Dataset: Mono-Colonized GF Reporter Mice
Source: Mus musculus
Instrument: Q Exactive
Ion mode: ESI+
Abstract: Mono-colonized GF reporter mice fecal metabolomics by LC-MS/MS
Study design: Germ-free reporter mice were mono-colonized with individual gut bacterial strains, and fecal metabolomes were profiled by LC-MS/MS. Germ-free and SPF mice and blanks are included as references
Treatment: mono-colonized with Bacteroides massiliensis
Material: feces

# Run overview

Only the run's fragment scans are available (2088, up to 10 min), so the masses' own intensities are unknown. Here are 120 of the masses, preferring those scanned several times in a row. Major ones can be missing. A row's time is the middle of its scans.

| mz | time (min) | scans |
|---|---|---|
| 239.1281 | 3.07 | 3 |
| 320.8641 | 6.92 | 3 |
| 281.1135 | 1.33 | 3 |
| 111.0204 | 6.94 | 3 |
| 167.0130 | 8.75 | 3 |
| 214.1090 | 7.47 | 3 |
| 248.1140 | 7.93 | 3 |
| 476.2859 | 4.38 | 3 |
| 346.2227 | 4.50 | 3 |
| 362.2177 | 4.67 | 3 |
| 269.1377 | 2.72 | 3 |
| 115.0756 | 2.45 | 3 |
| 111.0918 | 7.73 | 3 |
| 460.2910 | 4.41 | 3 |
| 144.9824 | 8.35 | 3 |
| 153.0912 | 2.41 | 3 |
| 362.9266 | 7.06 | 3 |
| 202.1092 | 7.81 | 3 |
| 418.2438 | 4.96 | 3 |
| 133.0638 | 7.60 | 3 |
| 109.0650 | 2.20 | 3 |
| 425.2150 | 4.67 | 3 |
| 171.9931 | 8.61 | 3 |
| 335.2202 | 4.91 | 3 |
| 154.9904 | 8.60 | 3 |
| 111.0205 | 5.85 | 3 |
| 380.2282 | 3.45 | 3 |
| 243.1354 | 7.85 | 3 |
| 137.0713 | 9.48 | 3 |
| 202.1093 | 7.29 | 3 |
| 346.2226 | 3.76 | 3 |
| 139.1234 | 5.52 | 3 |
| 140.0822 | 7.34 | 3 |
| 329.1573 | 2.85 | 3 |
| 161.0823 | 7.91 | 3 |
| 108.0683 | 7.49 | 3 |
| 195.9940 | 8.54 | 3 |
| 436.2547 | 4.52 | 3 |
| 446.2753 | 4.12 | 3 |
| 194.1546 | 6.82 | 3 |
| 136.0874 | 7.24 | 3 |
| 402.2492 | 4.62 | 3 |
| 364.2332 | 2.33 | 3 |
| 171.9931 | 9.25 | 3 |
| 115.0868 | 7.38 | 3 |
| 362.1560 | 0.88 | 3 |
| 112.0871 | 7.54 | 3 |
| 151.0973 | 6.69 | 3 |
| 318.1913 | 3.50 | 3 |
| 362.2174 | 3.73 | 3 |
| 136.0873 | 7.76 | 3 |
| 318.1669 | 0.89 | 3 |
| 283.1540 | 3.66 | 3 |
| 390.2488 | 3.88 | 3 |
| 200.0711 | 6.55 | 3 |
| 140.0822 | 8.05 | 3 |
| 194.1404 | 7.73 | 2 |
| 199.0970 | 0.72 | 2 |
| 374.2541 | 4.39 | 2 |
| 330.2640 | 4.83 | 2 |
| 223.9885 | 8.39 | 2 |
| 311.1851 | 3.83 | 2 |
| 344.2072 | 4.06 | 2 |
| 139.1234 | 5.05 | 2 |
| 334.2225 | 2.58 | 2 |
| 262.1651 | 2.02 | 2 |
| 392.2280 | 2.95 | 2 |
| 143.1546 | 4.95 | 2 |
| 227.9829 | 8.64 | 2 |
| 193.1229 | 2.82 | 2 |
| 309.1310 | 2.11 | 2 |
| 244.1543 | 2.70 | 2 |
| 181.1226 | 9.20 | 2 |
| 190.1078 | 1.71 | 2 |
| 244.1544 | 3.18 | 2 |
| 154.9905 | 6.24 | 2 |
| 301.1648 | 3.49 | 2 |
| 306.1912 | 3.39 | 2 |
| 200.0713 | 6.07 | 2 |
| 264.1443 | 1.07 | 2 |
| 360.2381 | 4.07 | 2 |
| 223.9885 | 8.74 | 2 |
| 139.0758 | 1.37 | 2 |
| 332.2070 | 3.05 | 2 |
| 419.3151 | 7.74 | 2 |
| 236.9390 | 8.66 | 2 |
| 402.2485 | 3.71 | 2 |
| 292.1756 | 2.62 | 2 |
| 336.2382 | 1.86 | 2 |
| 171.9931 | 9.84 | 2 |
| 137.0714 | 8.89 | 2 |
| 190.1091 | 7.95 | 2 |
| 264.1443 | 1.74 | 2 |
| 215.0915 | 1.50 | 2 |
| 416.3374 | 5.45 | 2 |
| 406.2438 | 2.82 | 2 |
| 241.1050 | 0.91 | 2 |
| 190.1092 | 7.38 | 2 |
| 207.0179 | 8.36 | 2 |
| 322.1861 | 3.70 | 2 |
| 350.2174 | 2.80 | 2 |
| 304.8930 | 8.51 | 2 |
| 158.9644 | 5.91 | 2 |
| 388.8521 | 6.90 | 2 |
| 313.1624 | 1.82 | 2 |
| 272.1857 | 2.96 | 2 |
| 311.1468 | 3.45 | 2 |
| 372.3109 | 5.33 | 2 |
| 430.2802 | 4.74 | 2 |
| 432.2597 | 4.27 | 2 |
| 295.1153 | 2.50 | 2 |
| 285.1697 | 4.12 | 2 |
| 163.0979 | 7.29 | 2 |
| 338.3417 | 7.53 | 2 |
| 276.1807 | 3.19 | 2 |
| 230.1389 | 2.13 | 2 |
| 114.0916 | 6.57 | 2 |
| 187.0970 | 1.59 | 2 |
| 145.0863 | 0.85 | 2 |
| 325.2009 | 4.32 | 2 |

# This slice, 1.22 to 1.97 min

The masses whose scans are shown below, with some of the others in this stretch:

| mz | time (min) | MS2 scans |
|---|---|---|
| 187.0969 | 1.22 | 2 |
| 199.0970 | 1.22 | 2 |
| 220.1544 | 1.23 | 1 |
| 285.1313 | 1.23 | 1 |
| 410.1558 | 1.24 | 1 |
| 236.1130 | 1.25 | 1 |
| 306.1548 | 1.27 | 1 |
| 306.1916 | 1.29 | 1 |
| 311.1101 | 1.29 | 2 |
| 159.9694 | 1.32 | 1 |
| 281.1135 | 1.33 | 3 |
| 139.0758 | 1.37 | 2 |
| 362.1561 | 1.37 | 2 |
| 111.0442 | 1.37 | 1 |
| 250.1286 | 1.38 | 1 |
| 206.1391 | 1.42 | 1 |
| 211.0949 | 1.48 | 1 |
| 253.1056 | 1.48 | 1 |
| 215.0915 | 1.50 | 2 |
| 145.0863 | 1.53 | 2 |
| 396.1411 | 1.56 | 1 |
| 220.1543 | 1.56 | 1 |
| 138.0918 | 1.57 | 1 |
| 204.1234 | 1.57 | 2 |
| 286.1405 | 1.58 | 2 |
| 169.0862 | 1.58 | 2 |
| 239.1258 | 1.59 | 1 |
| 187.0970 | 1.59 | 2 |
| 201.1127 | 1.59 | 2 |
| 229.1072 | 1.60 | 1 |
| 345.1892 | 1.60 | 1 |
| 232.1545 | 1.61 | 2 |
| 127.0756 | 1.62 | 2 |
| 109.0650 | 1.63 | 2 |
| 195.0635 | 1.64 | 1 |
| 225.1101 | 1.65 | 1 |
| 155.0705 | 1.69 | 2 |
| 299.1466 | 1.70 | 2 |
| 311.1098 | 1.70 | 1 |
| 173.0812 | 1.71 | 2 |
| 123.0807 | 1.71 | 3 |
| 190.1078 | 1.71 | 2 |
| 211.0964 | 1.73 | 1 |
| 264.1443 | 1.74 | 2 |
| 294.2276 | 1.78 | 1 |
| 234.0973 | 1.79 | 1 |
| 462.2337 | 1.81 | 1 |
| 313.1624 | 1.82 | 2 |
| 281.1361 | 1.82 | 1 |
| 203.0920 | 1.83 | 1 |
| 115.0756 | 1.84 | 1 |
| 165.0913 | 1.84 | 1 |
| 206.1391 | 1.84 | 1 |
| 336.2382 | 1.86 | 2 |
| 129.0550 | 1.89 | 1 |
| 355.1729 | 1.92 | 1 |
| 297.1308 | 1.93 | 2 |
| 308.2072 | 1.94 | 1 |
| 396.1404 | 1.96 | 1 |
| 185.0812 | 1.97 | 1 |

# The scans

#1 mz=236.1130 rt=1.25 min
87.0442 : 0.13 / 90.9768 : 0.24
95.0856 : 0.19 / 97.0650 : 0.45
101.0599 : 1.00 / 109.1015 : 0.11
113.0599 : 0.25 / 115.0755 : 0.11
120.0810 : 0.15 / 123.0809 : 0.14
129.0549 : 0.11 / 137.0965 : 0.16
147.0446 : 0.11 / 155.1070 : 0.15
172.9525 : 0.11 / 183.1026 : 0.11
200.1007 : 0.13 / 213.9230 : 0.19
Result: Tentative composition C9H18NO6+.

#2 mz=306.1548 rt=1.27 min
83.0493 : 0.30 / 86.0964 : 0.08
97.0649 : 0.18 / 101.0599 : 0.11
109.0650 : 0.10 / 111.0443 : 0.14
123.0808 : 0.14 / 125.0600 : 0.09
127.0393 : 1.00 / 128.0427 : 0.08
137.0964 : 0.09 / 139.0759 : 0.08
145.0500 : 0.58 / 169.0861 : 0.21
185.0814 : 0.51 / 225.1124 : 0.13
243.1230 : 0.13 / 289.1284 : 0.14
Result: Ion C13H24NO7+, likely [M+NH4]+ of C13H20O7; structure open.

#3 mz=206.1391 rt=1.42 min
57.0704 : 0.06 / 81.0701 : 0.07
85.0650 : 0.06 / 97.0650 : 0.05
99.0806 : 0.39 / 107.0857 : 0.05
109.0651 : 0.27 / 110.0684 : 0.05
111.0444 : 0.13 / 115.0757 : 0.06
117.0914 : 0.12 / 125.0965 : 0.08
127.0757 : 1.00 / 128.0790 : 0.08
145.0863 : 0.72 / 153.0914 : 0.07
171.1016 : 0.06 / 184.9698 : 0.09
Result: Ion C9H20NO4+, likely [M+NH4]+ of C9H16O4; structure open.

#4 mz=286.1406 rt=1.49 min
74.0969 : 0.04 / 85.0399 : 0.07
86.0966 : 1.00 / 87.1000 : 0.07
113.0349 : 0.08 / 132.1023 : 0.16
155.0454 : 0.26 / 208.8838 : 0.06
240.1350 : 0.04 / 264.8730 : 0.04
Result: Ion C12H20N3O5+, likely [M+H]+ of C12H19N3O5; structure open. Likely class: Carboxylic acids and derivatives.
Candidates for C12H19N3O5 [M+H]+, with the chance of each:
- CC(C)CC(NC(=O)CCC1NC(=O)NC1=O)C(=O)O, p=26%
- something else, p=74%

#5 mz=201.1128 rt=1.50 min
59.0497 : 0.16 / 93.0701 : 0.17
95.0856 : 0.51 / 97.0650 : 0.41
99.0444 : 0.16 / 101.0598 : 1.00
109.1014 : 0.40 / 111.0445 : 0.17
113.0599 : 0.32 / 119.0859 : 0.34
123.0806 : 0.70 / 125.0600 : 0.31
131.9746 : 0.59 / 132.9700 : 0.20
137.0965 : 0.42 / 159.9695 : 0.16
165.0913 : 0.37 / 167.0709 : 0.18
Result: Fragment formulas: 109.1014 C8H13+, 101.0598 C5H9O2+, 97.0650 C6H9O+, 95.0856 C7H11+. The ion is C10H17O4+.

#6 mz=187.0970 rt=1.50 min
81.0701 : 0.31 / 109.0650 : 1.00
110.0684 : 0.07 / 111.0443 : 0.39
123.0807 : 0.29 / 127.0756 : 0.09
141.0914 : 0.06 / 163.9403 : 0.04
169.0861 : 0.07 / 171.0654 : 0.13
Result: The ion is C9H15O4+.

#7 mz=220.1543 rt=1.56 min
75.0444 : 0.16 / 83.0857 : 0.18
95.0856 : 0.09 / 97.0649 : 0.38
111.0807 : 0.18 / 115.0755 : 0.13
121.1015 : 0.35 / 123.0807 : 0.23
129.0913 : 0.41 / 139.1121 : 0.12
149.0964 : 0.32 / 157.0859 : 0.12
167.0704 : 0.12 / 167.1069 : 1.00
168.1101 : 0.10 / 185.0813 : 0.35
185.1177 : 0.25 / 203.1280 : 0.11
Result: Assigned ions: 167.1069 C10H15O2+, 149.0964 C10H13O+, 129.0913 C7H13O2+, 97.0649 C6H9O+. Ion C10H22NO4+, likely [M+NH4]+ of C10H18O4; structure open.

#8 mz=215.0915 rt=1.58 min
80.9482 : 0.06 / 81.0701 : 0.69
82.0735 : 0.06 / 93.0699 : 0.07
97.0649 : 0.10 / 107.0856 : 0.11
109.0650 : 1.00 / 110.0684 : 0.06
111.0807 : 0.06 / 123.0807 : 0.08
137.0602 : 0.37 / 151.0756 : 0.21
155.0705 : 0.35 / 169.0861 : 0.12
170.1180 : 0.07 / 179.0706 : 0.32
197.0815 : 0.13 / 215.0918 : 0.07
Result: Ion C10H15O5+, likely [M+H]+ of C10H14O5; structure open.

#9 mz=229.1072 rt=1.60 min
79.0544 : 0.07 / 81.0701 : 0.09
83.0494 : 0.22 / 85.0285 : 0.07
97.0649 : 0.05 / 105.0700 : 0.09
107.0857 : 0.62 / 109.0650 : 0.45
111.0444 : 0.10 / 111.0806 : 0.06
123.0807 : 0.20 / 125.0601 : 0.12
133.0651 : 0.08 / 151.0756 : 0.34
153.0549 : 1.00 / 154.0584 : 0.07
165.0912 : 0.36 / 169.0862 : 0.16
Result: Ion C11H17O5+, likely [M+H]+ of C11H16O5; structure open.

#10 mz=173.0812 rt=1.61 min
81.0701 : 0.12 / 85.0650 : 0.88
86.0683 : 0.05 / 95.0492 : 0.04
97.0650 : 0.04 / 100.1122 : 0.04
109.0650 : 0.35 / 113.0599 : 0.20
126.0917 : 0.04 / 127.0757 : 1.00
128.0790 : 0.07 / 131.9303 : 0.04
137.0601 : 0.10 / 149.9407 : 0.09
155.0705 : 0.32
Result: The ion is C8H13O4+.

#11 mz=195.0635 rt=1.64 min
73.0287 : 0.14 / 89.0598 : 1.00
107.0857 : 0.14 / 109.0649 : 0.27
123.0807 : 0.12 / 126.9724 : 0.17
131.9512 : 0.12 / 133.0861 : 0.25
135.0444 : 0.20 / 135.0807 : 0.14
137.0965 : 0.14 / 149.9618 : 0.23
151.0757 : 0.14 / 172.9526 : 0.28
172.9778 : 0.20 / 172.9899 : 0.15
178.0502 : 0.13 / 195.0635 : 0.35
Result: The ion is C8H12NaO4+. This ion alone may not settle the call.

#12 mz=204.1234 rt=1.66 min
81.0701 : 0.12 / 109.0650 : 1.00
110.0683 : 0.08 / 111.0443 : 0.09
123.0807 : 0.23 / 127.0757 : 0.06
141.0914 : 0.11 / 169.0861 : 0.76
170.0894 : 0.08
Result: The ion is C9H18NO4+. Likely class: Lactones.

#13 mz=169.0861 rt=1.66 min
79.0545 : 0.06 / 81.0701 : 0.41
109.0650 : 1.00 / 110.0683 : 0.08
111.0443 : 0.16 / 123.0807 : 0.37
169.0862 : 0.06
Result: Level 3: related to the [M+H]+ ion of 4-hydroxy-3-methylbenzoic acid, Cc1cc(C(=O)O)ccc1O, with +CH4 (+16.0313 Da). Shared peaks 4, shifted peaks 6. So [M+H]+ of C9H12O3. The link is tentative.

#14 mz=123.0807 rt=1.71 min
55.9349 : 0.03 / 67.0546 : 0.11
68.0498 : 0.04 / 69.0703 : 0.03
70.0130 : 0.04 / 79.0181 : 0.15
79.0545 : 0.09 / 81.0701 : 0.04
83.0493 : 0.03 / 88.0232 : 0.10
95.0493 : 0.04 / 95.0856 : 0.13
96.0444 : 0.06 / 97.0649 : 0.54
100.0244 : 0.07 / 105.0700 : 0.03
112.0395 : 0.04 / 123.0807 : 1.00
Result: The ion is C8H11O+.

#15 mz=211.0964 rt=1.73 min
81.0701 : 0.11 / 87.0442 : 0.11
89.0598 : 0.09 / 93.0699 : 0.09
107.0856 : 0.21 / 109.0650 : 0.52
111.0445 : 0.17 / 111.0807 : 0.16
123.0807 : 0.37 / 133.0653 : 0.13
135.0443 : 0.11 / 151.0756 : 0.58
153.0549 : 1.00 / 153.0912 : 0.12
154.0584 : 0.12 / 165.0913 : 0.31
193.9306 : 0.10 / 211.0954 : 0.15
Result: The ion is C11H15O4+.

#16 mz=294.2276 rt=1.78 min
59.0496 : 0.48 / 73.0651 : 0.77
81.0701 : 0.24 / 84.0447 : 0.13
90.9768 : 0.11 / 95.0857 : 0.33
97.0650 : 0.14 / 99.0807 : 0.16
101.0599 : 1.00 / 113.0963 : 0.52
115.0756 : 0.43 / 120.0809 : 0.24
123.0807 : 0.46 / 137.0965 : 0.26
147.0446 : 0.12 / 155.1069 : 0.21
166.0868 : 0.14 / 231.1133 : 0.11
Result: The ion is C14H32NO5+.

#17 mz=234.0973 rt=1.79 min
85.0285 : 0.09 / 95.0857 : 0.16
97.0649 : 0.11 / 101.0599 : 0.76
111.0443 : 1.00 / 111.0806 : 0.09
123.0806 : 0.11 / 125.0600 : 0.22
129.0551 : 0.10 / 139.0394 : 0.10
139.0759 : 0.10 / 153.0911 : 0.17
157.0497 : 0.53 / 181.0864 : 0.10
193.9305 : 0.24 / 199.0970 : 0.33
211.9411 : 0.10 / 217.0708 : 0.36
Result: Ion C9H16NO6+, likely [M+NH4]+ of C9H12O6; structure open.

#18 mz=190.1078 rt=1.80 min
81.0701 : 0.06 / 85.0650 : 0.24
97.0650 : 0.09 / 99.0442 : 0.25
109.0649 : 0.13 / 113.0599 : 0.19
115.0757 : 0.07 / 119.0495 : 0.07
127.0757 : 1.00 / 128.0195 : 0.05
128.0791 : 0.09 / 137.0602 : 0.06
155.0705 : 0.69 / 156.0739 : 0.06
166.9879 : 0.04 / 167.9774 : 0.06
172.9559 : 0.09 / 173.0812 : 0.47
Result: The ion is C8H16NO4+.

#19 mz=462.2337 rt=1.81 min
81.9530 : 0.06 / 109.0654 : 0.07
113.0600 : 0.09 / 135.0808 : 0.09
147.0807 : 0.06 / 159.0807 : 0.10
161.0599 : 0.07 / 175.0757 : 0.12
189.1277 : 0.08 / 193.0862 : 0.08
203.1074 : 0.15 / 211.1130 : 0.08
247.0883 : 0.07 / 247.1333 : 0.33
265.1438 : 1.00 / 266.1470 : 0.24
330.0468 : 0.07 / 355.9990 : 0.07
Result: Fragment formulas: 265.1438 C15H21O4+, 247.1333 C15H19O3+, 203.1074 C13H15O2+, 175.0757 C11H11O2+. Ion C21H36NO10+, likely [M+NH4]+ of C21H32O10; structure open.
Candidates for C21H32O10 [M+NH4]+, with the chance of each:
- CC1C2(OC3OC(CO)C(O)C(O)C3O)CC34CC(=O)OC3(CC(O)C4C)C1(C)CO2, p=6%
- CC=C1C(OC2OC(CO)C(O)C(O)C2O)OC=C(C(C)=O)C1(C)CC(=O)OCCC, p=5%
- something else, p=89%

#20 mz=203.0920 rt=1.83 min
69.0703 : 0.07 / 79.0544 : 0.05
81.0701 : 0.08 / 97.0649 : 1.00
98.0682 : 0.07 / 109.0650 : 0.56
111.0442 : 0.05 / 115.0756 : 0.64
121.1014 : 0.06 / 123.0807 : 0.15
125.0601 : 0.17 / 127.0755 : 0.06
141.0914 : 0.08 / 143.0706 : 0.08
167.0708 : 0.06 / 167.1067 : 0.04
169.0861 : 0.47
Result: Tentative composition C9H15O5+. This ion alone may not settle the call.

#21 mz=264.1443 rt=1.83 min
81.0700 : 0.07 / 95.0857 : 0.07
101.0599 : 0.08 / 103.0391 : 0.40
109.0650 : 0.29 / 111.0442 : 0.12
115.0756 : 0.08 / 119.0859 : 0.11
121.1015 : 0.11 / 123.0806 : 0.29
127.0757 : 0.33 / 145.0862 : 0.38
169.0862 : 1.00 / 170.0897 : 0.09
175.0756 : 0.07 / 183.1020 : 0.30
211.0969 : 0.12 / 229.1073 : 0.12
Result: The ion is C11H22NO6+.

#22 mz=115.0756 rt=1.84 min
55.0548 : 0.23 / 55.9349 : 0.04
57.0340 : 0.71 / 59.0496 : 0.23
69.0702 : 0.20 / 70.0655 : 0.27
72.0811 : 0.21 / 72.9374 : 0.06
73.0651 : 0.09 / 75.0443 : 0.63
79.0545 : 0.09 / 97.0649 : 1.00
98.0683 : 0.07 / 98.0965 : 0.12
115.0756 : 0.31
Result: Peaks explained: 97.0649 C6H9O+, 57.0340 C3H5O+. Level 4: C6H11O2+.

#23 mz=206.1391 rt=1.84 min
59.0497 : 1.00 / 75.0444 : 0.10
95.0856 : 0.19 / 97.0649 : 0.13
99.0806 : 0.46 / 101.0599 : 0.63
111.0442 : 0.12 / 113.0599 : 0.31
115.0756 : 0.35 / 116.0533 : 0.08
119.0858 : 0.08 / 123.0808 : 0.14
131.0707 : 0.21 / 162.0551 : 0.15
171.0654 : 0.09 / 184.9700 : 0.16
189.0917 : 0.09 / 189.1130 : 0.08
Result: Ion C9H20NO4+, likely [M+NH4]+ of C9H16O4; structure open.

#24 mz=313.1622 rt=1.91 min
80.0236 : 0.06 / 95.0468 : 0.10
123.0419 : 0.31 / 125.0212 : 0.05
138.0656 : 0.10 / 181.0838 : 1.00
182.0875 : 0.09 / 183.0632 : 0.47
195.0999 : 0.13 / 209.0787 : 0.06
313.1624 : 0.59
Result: Ion C14H26NaO6+, likely [M+Na]+ of C14H26O6; structure open.

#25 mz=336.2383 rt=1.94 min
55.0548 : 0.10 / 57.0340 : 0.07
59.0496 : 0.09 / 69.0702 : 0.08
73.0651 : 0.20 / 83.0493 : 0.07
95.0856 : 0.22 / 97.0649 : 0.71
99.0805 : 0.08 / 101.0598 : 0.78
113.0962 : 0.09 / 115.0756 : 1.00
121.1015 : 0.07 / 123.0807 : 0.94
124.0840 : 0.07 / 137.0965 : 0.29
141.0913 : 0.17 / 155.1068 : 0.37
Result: Fragment formulas: 115.0756 C6H11O2+, 101.0598 C5H9O2+, 97.0649 C6H9O+. Ion C16H34NO6+, likely [M+NH4]+ of C16H30O6; structure open.

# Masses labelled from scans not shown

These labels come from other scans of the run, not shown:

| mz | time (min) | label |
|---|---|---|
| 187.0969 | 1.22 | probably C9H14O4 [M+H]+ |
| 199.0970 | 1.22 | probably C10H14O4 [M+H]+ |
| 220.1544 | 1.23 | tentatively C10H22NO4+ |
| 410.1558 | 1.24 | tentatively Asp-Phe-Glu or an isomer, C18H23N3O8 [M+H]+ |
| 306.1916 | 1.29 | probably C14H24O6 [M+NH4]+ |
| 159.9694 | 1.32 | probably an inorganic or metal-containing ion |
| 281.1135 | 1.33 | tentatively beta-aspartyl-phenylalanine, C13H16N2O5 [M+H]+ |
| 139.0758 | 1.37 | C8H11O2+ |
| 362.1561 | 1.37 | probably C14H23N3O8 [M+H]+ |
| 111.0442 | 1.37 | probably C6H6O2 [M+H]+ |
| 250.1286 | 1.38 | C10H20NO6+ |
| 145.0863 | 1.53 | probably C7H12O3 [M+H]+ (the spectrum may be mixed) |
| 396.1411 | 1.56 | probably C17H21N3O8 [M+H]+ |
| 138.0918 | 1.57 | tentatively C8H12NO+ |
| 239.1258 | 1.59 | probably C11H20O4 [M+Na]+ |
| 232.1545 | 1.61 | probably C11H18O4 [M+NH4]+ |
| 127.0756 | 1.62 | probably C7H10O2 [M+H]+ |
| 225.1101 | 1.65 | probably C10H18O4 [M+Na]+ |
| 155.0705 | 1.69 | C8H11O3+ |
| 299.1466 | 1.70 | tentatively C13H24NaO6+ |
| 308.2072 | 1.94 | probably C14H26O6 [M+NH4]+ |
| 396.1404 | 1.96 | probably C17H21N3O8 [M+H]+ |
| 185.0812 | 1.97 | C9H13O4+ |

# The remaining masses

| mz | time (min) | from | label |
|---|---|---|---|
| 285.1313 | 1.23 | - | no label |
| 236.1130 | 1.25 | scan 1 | tentatively C9H18NO6+ |
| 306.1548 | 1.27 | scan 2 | probably C13H20O7 [M+NH4]+ |
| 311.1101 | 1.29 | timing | probably [M+Na]+ of the molecule that gives 306.1548 (C13H20O7) |
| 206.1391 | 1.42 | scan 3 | probably C9H16O4 [M+NH4]+ |
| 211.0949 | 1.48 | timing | probably [M+Na]+ of the molecule that gives 206.1391 (C9H16O4) |
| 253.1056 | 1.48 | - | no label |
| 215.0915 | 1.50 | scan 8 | probably C10H14O5 [M+H]+ |
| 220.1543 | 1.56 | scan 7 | probably C10H18O4 [M+NH4]+ |
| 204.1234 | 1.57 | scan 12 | C9H18NO4+ |
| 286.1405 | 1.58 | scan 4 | probably C12H19N3O5 [M+H]+ |
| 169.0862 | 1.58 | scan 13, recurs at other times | probably C9H12O3 [M+H]+ (perhaps background, or a peak's tail) |
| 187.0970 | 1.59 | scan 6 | C9H15O4+ |
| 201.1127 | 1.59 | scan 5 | C10H17O4+ |
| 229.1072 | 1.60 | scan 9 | probably C11H16O5 [M+H]+ |
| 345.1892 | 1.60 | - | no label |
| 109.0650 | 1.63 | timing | probably [M+H-H2O]+ of the molecule that gives 127.0756 (C7H10O2) |
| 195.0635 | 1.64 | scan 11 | probably C8H12NaO4+ |
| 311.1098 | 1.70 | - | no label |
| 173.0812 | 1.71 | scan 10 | C8H13O4+ |
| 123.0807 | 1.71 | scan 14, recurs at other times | C8H11O+ (perhaps background, or a peak's tail) |
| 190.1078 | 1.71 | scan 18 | C8H16NO4+ |
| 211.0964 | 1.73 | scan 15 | C11H15O4+ |
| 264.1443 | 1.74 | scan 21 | C11H22NO6+ |
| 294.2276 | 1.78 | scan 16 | C14H32NO5+ |
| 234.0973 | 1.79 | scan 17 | probably C9H12O6 [M+NH4]+ |
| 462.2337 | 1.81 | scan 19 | probably C21H32O10 [M+NH4]+ |
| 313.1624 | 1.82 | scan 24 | probably C14H26O6 [M+Na]+ |
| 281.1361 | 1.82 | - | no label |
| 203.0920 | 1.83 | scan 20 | tentatively C9H15O5+ |
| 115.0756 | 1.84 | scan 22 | C6H11O2+ |
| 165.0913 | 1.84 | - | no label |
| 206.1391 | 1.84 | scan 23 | probably C9H16O4 [M+NH4]+ |
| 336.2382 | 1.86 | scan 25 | probably C16H30O6 [M+NH4]+ |
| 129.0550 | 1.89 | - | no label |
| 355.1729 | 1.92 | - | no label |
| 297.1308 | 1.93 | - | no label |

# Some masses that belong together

- At 1.27 min, 2 masses probably come from one molecule, C13H20O7: 306.1548 [M+NH4]+ and 311.1101 [M+Na]+.
- At 1.42 min, 2 masses probably come from one molecule, C9H16O4: 206.1391 [M+NH4]+ and 211.0949 [M+Na]+.
- At 1.62 min, 2 masses probably come from one molecule, C7H10O2: 127.0756 [M+H]+ and 109.0650 [M+H-H2O]+.